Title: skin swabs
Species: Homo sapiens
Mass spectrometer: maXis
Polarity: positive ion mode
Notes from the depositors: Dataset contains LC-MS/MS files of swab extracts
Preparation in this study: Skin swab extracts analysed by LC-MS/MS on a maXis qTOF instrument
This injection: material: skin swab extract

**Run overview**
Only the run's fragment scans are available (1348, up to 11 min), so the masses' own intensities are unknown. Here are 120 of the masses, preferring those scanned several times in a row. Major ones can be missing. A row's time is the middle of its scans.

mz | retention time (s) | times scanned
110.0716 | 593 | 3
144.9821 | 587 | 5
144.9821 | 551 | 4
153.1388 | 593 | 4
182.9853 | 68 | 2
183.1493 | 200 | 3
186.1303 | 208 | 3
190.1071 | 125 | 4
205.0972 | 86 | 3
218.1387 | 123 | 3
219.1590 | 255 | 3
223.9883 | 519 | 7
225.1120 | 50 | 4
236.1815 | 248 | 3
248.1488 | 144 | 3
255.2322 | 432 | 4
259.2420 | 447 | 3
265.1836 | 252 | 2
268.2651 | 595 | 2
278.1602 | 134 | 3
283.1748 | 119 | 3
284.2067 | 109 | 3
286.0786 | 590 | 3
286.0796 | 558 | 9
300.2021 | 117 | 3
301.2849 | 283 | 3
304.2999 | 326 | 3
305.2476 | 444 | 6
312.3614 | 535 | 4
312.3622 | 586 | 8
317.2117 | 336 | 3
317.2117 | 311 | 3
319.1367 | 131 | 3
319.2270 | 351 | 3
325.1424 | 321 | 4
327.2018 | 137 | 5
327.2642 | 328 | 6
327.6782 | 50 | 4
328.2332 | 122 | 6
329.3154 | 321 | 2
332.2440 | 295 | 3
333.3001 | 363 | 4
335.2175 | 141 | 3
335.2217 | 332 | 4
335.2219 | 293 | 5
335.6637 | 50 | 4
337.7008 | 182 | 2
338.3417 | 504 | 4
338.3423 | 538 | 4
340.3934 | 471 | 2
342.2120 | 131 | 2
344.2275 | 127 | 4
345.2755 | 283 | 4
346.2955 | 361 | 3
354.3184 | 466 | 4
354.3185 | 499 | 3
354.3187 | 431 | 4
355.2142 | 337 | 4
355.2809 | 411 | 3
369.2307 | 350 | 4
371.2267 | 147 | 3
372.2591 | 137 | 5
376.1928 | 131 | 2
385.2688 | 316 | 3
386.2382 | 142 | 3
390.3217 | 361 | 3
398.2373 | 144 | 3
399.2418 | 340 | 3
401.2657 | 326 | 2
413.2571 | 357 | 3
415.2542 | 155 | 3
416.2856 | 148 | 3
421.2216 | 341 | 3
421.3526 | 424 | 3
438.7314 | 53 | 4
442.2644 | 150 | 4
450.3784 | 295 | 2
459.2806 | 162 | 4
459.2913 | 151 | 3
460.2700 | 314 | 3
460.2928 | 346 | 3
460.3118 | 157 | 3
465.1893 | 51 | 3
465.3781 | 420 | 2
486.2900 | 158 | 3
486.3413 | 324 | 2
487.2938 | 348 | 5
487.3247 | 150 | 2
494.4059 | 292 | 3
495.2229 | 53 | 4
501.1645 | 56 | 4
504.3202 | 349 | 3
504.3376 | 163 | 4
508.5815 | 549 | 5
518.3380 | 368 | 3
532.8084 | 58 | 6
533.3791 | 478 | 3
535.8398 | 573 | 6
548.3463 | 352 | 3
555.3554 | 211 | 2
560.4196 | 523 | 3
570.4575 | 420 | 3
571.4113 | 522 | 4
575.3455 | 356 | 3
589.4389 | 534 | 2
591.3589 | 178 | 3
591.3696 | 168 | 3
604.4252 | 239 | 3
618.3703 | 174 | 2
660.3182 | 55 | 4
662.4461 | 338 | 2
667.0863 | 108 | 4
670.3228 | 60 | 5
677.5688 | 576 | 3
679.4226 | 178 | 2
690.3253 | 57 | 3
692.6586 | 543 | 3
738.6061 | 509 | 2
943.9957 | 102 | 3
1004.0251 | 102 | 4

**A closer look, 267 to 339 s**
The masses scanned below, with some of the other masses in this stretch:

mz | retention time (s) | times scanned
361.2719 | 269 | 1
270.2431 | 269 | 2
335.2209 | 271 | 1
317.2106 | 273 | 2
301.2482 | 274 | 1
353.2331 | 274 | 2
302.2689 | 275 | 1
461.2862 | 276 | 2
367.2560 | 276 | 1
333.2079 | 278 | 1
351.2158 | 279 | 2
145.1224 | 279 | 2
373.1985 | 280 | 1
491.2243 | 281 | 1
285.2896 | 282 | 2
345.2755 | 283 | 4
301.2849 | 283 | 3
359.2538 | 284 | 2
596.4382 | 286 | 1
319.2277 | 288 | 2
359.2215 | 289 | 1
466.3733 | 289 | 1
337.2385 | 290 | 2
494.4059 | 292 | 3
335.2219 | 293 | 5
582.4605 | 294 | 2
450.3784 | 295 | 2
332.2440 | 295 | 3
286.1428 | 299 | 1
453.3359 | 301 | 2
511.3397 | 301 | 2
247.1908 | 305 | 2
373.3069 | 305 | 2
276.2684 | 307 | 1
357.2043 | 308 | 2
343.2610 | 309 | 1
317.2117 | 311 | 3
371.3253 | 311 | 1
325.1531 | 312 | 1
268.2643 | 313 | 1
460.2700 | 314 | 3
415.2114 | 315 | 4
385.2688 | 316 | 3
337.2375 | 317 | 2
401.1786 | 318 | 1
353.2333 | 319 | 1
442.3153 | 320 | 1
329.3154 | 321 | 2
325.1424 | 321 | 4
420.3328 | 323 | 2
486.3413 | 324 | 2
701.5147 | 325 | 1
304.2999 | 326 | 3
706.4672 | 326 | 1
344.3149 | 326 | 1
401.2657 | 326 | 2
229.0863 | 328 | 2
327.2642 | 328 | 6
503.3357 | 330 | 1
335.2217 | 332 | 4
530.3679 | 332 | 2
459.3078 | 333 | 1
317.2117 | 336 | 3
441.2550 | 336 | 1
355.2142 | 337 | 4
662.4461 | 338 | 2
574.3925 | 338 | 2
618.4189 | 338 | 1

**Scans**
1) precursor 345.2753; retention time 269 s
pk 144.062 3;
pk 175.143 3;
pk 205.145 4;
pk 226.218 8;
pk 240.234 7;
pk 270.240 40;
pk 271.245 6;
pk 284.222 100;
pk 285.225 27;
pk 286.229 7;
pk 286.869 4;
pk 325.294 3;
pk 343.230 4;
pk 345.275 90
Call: Best ion formula, uncertain: C18H37N2O4+. This scan alone may not settle the call.
Peak assignments: m/z 345.275 precursor; m/z 284.222 C16H30NO3+ (loss of C2H7NO); m/z 270.240 C16H32NO2+ (loss of C2H5NO2); m/z 240.234 C15H30NO+; m/z 226.218 C14H28NO+
Possible structures for C18H36N2O4 [M+H]+ (probability): CCCCCCCCCCCC(=O)N(CCO)CCNCC(=O)O, p=0.22; CCCCCCCCCCCC(=O)N(CCNCCO)CC(=O)O, p=0.06; not listed, p=0.72

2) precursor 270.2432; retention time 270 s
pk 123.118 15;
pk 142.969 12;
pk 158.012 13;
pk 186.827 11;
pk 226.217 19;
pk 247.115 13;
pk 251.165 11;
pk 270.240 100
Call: Best ion formula, uncertain: C16H32NO2+.

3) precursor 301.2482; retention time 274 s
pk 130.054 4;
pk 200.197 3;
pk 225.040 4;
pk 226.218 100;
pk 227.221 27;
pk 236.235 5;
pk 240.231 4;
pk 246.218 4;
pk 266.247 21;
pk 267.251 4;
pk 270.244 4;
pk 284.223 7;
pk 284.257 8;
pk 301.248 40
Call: Likely formula C16H32N2O3 ([M+H]+, ion C16H33N2O3+). Likely class: Carboxylic acids and derivatives.
Peak assignments: m/z 301.248 precursor; m/z 284.223 C16H30NO3+ (loss of NH3); m/z 226.218 C14H28NO+ (loss of C2H5NO2)
Possible structures for C16H32N2O3 [M+H]+ (probability): 2-[2-(dodecanoylamino)ethylamino]acetic acid, CCCCCCCCCCCC(=O)NCCNCC(=O)O, p=0.37; not listed, p=0.63

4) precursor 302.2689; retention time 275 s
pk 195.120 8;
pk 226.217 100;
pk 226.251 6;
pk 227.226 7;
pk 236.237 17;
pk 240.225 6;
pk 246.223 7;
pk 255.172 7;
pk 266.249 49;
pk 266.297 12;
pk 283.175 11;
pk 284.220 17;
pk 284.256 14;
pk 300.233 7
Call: Likely formula C17H35NO3 ([M+H]+, ion C17H36NO3+).
Peak assignments: m/z 284.256 C17H34NO2+ (loss of H2O); m/z 266.249 C17H32NO+ (loss of 2 H2O); m/z 236.237 C16H30N+; m/z 226.251 C15H32N+ (loss of C2H4O3); m/z 226.217 C14H28NO+ (loss of C3H8O2)
Possible structures for C17H35NO3 [M+H]+ (probability): 2-(hydroxymethyl)-6-undecylpiperidine-3,4-diol, CCCCCCCCCCCC1CC(O)C(O)C(CO)N1, p=0.07; 2-dodecyl-5-(hydroxymethyl)pyrrolidine-3,4-diol, CCCCCCCCCCCCC1NC(CO)C(O)C1O, p=0.06; not listed, p=0.87

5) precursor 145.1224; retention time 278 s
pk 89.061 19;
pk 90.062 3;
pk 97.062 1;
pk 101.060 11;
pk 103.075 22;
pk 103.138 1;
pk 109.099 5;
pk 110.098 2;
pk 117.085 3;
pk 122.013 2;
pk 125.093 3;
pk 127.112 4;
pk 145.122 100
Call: Likely formula C8H16O2 ([M+H]+, ion C8H17O2+). Likely class: Fatty Acyls.
Peak assignments: m/z 145.122 precursor; m/z 127.112 C8H15O+ (loss of H2O); m/z 103.075 C5H11O2+ (loss of C3H6); m/z 101.060 C5H9O2+ (loss of C3H8)
Possible structures for C8H16O2 [M+H]+ (probability): octanoate, CCCCCCCC(=O)O, p=0.35; Methyl heptanoate, CCCCCCC(=O)OC, p=0.16; 6-Methylheptanoic acid, CC(C)CCCCC(=O)O, p=0.05; 2-Methylheptanoic acid, CCCCCC(C)C(=O)O, p=0.04; 5-Methylheptanoic acid, CCC(C)CCCC(=O)O, p=0.04; not listed, p=0.36

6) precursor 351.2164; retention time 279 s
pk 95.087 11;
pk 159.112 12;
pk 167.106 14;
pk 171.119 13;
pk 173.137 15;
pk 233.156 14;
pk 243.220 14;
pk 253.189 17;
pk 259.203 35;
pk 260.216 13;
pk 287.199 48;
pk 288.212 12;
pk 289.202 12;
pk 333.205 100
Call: Composition C20H31O5+; not identified further.
Peak assignments: m/z 333.205 C20H29O4+ (loss of H2O); m/z 287.199 C19H27O2+ (loss of CH2O2 + H2O); m/z 259.203 C18H27O+ (loss of C2H4O4); m/z 167.106 C10H15O2+; m/z 95.087 C7H11+

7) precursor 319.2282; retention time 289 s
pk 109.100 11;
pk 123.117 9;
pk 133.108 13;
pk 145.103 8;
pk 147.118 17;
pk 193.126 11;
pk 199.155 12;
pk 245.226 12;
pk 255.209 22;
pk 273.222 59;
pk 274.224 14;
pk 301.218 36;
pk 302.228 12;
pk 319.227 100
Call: Composition C20H31O3+; not identified further.
Peak assignments: m/z 319.227 precursor; m/z 301.218 C20H29O2+ (loss of H2O); m/z 273.222 C19H29O+ (loss of CH2O2); m/z 255.209 C19H27+ (loss of CH2O2 + H2O); m/z 245.226 C18H29+ (loss of C2H2O3); m/z 147.118 C11H15+; m/z 145.103 C11H13+; m/z 123.117 C9H15+; m/z 109.100 C8H13+
Possible structures for C20H30O3 [M+H]+ (probability): Isosteviol, CC12CCC3C(CCC4C(C)(C(=O)O)CCCC34C)(CC1=O)C2, p=0.18; not listed, p=0.82

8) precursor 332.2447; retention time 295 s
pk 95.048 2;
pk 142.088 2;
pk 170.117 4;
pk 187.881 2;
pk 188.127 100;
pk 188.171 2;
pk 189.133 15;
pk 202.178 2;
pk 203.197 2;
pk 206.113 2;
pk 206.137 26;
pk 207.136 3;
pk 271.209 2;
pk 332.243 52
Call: Likely formula C17H33NO5 ([M+H]+, ion C17H34NO5+). Likely class: Fatty Acyls.
Peak assignments: m/z 332.243 precursor; m/z 206.137 C9H20NO4+; m/z 188.127 C9H18NO3+; m/z 170.117 C9H16NO2+
Possible structures for C17H33NO5 [M+H]+ (probability): CCCCCCCC(=O)OCCCNC(=O)C(O)C(C)(C)CO (in silico), p=0.18; not listed, p=0.82

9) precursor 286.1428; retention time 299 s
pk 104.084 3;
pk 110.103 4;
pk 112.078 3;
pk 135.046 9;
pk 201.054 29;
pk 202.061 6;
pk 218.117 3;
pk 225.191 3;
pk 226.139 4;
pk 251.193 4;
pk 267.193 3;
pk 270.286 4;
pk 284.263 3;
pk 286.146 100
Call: Composition C17H20NO3+; not identified further. Likely class: Benzodioxoles.
Peak assignments: m/z 286.146 precursor; m/z 218.117 C13H16NO2+ (loss of C4H4O); m/z 201.054 C12H9O3+ (loss of C5H11N)

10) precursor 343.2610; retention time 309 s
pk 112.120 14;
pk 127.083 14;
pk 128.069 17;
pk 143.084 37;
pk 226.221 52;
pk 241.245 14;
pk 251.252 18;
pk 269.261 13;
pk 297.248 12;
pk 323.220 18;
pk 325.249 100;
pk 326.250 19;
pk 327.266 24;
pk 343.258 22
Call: Best ion formula, uncertain: C18H35N2O4+. This scan alone may not settle the call.

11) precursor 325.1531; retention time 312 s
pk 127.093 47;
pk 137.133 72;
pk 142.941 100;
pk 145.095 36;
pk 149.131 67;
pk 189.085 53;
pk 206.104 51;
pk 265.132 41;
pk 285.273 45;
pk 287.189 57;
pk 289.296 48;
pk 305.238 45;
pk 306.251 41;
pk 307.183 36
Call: Mass differences fit C2H4O2 to 265.132. Low-mass fragments fit 137.133 C10H17+.

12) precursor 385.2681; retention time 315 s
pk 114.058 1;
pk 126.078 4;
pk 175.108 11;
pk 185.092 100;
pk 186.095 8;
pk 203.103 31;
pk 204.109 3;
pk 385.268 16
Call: Formula candidates: C20H37N2O5+ 0.25.

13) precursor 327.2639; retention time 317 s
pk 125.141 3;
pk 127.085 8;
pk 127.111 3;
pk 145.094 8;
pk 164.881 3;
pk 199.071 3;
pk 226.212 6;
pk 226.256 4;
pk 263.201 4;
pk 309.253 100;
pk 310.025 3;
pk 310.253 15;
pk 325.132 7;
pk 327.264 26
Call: Likely formula C18H34N2O3 ([M+H]+, ion C18H35N2O3+).
Peak assignments: m/z 327.264 precursor; m/z 309.253 C18H33N2O2+ (loss of H2O); m/z 127.085 C6H11N2O+

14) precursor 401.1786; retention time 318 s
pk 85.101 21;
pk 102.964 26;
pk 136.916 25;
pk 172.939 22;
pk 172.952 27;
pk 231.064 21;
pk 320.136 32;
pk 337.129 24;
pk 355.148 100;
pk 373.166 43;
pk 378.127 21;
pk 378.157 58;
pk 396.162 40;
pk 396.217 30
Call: Low-mass fragments fit 85.101 C6H13+.

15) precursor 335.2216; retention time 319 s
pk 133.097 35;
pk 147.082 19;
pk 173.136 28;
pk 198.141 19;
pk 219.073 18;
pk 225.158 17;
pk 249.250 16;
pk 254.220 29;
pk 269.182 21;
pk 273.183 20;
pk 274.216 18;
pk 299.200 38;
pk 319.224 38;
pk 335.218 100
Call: Composition C20H31O4+; not identified further.

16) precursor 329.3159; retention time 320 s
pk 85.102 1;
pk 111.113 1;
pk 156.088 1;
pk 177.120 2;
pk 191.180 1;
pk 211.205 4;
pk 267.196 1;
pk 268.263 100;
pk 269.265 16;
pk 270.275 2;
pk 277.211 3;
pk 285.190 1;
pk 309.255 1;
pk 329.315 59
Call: Likely formula C19H40N2O2 ([M+H]+, ion C19H41N2O2+).
Peak assignments: m/z 329.315 precursor; m/z 268.263 C17H34NO+ (loss of C2H7NO)
Possible structures for C19H40N2O2 [M+H]+ (probability): N,N-dimethyl-3-(tetradecanoylamino)propan-1-amine oxide, CCCCCCCCCCCCCC(=O)NCCC[N+](C)(C)[O-], p=0.46; not listed, p=0.54

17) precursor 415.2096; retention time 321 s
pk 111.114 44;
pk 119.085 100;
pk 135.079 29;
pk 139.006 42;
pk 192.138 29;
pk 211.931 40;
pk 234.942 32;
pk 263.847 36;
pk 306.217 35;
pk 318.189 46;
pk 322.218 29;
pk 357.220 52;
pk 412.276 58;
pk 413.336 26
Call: Best ion formula, uncertain: C24H31O6+. This scan alone may not settle the call. Some main peaks are unassigned, so the spectrum may be mixed.

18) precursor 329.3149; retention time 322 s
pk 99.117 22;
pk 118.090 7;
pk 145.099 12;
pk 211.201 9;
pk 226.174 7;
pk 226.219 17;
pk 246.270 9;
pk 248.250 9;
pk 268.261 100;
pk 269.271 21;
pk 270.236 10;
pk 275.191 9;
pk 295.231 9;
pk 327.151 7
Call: Likely formula C19H40N2O2 ([M+H]+, ion C19H41N2O2+). This scan alone may not settle the call.
Peak assignments: m/z 268.261 C17H34NO+ (loss of C2H7NO); m/z 226.219 C14H28NO+; m/z 145.099 C11H13+; m/z 99.117 C7H15+
Possible structures for C19H40N2O2 [M+H]+ (probability): N,N-dimethyl-3-(tetradecanoylamino)propan-1-amine oxide, CCCCCCCCCCCCCC(=O)NCCC[N+](C)(C)[O-], p=0.42; not listed, p=0.58

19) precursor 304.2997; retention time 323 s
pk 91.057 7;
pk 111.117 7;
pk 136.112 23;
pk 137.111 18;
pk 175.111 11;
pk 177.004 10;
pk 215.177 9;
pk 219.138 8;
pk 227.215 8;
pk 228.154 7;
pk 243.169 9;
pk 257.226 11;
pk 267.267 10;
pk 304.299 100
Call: Best ion formula, uncertain: C21H38N+. This scan alone may not settle the call.

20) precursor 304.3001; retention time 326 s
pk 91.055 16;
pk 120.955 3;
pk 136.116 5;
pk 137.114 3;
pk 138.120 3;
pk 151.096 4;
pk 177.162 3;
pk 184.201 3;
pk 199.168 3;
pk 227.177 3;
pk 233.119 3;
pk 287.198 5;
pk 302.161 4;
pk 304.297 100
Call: Best ion formula, uncertain: C21H38N+. This scan alone may not settle the call.

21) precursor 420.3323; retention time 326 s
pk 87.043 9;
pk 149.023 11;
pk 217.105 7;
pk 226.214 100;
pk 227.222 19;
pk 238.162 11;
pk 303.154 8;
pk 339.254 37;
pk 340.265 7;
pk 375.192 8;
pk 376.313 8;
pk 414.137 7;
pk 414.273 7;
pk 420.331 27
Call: [M+H]+ of C22H45NO6; a weak lead is CCCCCCCCCCCC(=O)NCCOCCOCCOCCOCCO or something close to it. This scan alone may not settle the call.
Peak assignments: m/z 420.331 precursor; m/z 339.254 C20H35O4+; m/z 238.162 C10H24NO5+; m/z 226.214 C14H28NO+; m/z 217.105 C10H17O5+; m/z 87.043 C4H7O2+

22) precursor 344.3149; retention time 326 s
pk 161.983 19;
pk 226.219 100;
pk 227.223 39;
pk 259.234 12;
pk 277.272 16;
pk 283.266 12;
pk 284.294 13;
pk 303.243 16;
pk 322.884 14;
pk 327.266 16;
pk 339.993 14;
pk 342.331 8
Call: Best ion formula, uncertain: C20H42NO3+. Some main peaks are unassigned, so the spectrum may be mixed.

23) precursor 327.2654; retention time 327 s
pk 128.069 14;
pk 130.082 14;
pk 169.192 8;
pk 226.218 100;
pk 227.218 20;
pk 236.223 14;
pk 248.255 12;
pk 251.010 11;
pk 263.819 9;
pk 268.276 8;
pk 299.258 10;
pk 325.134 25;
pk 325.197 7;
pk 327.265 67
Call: Likely formula C18H34N2O3 ([M+H]+, ion C18H35N2O3+). This scan alone may not settle the call.
Peak assignments: m/z 327.265 precursor; m/z 226.218 C14H28NO+; m/z 128.069 C6H10NO2+

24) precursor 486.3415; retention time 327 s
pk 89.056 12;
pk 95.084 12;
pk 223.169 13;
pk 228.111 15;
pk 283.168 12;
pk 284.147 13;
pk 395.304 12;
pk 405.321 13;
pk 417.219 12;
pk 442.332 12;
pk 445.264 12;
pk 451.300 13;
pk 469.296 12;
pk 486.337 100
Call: Best ion formula, uncertain: C24H49NNaO7+. Another ion of the same compound would help confirm this.

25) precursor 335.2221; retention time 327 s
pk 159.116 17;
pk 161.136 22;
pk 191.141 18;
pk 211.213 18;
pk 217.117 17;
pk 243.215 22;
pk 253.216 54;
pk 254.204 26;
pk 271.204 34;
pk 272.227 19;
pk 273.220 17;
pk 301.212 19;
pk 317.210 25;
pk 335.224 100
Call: Likely formula C20H30O4 ([M+H]+, ion C20H31O4+).
Peak assignments: m/z 335.224 precursor; m/z 317.210 C20H29O3+ (loss of H2O); m/z 273.220 C19H29O+ (loss of CH2O3); m/z 271.204 C19H27O+ (loss of CH2O2 + H2O); m/z 253.216 C16H29O2+ (loss of C4H2O2); m/z 191.141 C13H19O+; m/z 159.116 C12H15+

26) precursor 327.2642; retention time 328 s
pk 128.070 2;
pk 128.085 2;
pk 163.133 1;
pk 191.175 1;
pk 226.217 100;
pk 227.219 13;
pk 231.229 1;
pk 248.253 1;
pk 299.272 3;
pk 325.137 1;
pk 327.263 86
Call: Likely formula C18H34N2O3 ([M+H]+, ion C18H35N2O3+).
Peak assignments: m/z 327.263 precursor; m/z 226.217 C14H28NO+

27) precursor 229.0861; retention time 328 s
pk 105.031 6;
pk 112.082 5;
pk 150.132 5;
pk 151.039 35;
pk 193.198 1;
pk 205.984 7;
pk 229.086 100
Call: Tentatively oxybenzone, COc1ccc(C(=O)c2ccccc2)c(O)c1 (C14H12O3, [M+H]+).
Peak assignments: m/z 229.086 precursor; m/z 151.039 C8H7O3+ (loss of C6H6); m/z 105.031 C7H5O+
Possible structures for C14H12O3 [M+H]+ (probability): oxybenzone, COc1ccc(C(=O)c2ccccc2)c(O)c1, p=0.61; (2-hydroxy-5-methoxyphenyl)-phenylmethanone, COc1ccc(O)c(C(=O)c2ccccc2)c1, p=0.05; not listed, p=0.34

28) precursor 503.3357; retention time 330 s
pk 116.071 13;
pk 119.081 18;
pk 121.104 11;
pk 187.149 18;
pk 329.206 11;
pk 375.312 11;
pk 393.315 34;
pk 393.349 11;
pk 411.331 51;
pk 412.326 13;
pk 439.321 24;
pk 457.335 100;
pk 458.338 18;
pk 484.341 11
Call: Composition C30H47O6+; not identified further.
Peak assignments: m/z 457.335 C29H45O4+ (loss of CH2O2); m/z 439.321 C29H43O3+ (loss of CH2O2 + H2O); m/z 393.315 C28H41O+; m/z 187.149 C14H19+

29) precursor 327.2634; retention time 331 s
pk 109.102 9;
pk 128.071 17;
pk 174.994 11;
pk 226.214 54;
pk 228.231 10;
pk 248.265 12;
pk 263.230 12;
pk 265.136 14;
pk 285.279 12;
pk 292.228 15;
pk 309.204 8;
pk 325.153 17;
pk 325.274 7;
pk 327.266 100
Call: Likely formula C18H34N2O3 ([M+H]+, ion C18H35N2O3+). This scan alone may not settle the call.
Peak assignments: m/z 327.266 precursor; m/z 292.228 C18H30NO2+ (loss of H2O + NH3); m/z 263.230 C13H31N2O3+ (loss of C5H4); m/z 228.231 C14H30NO+ (loss of C4H5NO2); m/z 226.214 C14H28NO+; m/z 128.071 C6H10NO2+; m/z 109.102 C8H13+

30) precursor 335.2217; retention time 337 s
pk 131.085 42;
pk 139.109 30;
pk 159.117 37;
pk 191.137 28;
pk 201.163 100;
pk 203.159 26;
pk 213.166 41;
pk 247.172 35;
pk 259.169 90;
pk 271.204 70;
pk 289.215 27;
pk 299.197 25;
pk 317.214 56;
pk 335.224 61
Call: Likely formula C20H30O4 ([M+H]+, ion C20H31O4+).
Peak assignments: m/z 335.224 precursor; m/z 317.214 C20H29O3+ (loss of H2O); m/z 299.197 C20H27O2+ (loss of 2 H2O); m/z 289.215 C19H29O2+ (loss of CH2O2); m/z 271.204 C19H27O+ (loss of CH2O2 + H2O); m/z 259.169 C17H23O2+ (loss of C3H8O2); m/z 247.172 C16H23O2+ (loss of C4H8O2); m/z 213.166 C16H21+; m/z 201.163 C15H21+; m/z 159.117 C12H15+; m/z 131.085 C10H11+
Possible structures for C20H30O4 [M+H]+ (probability): CC(C)C1(O)C=C2C(=O)CC3C(C)(C(=O)O)CCCC3(C)C2CC1, p=0.14; not listed, p=0.86

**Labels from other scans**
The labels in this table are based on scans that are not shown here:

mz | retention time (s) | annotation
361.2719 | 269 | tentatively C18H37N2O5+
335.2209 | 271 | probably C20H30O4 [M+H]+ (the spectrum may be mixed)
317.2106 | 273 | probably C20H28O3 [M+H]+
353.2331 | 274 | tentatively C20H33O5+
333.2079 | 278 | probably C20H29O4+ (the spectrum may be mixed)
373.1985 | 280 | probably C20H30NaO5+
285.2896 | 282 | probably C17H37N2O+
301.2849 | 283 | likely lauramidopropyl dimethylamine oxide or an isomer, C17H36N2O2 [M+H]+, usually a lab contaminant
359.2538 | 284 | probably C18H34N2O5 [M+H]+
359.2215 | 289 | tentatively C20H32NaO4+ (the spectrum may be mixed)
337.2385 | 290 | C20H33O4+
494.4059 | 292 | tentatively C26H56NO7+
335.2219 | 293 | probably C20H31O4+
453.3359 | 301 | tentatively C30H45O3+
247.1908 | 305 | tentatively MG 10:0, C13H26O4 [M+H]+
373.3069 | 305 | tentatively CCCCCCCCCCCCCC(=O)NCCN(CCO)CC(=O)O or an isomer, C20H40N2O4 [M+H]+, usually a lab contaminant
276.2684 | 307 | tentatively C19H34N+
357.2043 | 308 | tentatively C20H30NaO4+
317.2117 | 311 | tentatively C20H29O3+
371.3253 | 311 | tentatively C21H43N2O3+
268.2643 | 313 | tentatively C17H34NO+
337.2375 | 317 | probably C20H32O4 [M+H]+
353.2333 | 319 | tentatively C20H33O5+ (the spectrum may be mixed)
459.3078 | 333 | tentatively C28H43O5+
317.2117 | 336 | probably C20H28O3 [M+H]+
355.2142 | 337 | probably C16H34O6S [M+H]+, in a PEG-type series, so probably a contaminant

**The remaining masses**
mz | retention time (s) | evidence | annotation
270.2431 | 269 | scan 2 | tentatively C16H32NO2+
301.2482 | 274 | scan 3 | probably C16H32N2O3 [M+H]+
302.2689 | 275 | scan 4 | probably C17H35NO3 [M+H]+
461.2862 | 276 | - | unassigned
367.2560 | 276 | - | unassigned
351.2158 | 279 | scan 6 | C20H31O5+
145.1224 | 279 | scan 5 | probably C8H16O2 [M+H]+
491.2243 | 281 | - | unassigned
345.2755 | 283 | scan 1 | tentatively C18H37N2O4+
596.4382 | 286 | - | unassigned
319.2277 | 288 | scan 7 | C20H31O3+
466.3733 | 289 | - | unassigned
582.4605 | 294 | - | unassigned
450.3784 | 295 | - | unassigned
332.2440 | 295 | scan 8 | probably C17H33NO5 [M+H]+
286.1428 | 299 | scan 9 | C17H20NO3+
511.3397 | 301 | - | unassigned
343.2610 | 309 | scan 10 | tentatively C18H35N2O4+
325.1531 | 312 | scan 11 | unassigned
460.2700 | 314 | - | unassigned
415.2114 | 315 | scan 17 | tentatively C24H31O6+ (the spectrum may be mixed)
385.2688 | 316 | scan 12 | unassigned
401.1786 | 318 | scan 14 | unassigned
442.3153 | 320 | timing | probably [M+Na]+ of the molecule that gives 420.3328 (tentatively CCCCCCCCCCCC(=O)NCCOCCOCCOCCOCCO or an isomer), usually a lab contaminant
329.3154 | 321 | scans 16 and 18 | probably C19H40N2O2 [M+H]+
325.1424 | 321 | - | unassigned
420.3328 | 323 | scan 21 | tentatively CCCCCCCCCCCC(=O)NCCOCCOCCOCCOCCO or an isomer, C22H45NO6 [M+H]+, usually a lab contaminant
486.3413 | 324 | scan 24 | tentatively C24H49NNaO7+, in a PEG-type series, so probably a contaminant
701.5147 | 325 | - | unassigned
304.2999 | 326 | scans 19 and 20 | tentatively C21H38N+
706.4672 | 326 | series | likely an ethoxylated polymer, in a series 44.026 Da apart in neutral mass
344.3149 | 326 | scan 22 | tentatively C20H42NO3+ (the spectrum may be mixed)
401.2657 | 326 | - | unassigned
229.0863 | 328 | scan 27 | tentatively oxybenzone, C14H12O3 [M+H]+
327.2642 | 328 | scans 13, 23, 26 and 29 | probably C18H34N2O3 [M+H]+
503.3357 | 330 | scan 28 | C30H47O6+
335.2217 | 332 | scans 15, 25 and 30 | probably C20H30O4 [M+H]+
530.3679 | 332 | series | likely an ethoxylated polymer, in a series 44.026 Da apart in neutral mass
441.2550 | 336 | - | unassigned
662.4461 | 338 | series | likely an ethoxylated polymer, in a series 44.026 Da apart in neutral mass
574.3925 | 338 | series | likely an ethoxylated polymer, in a series 44.026 Da apart in neutral mass
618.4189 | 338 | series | likely an ethoxylated polymer, in a series 44.026 Da apart in neutral mass

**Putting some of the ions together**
- At 323 s, 2 masses probably come from one molecule, tentatively CCCCCCCCCCCC(=O)NCCOCCOCCOCCOCCO or an isomer (C22H45NO6), usually a lab contaminant: 420.3328 [M+H]+ and 442.3153 [M+Na]+.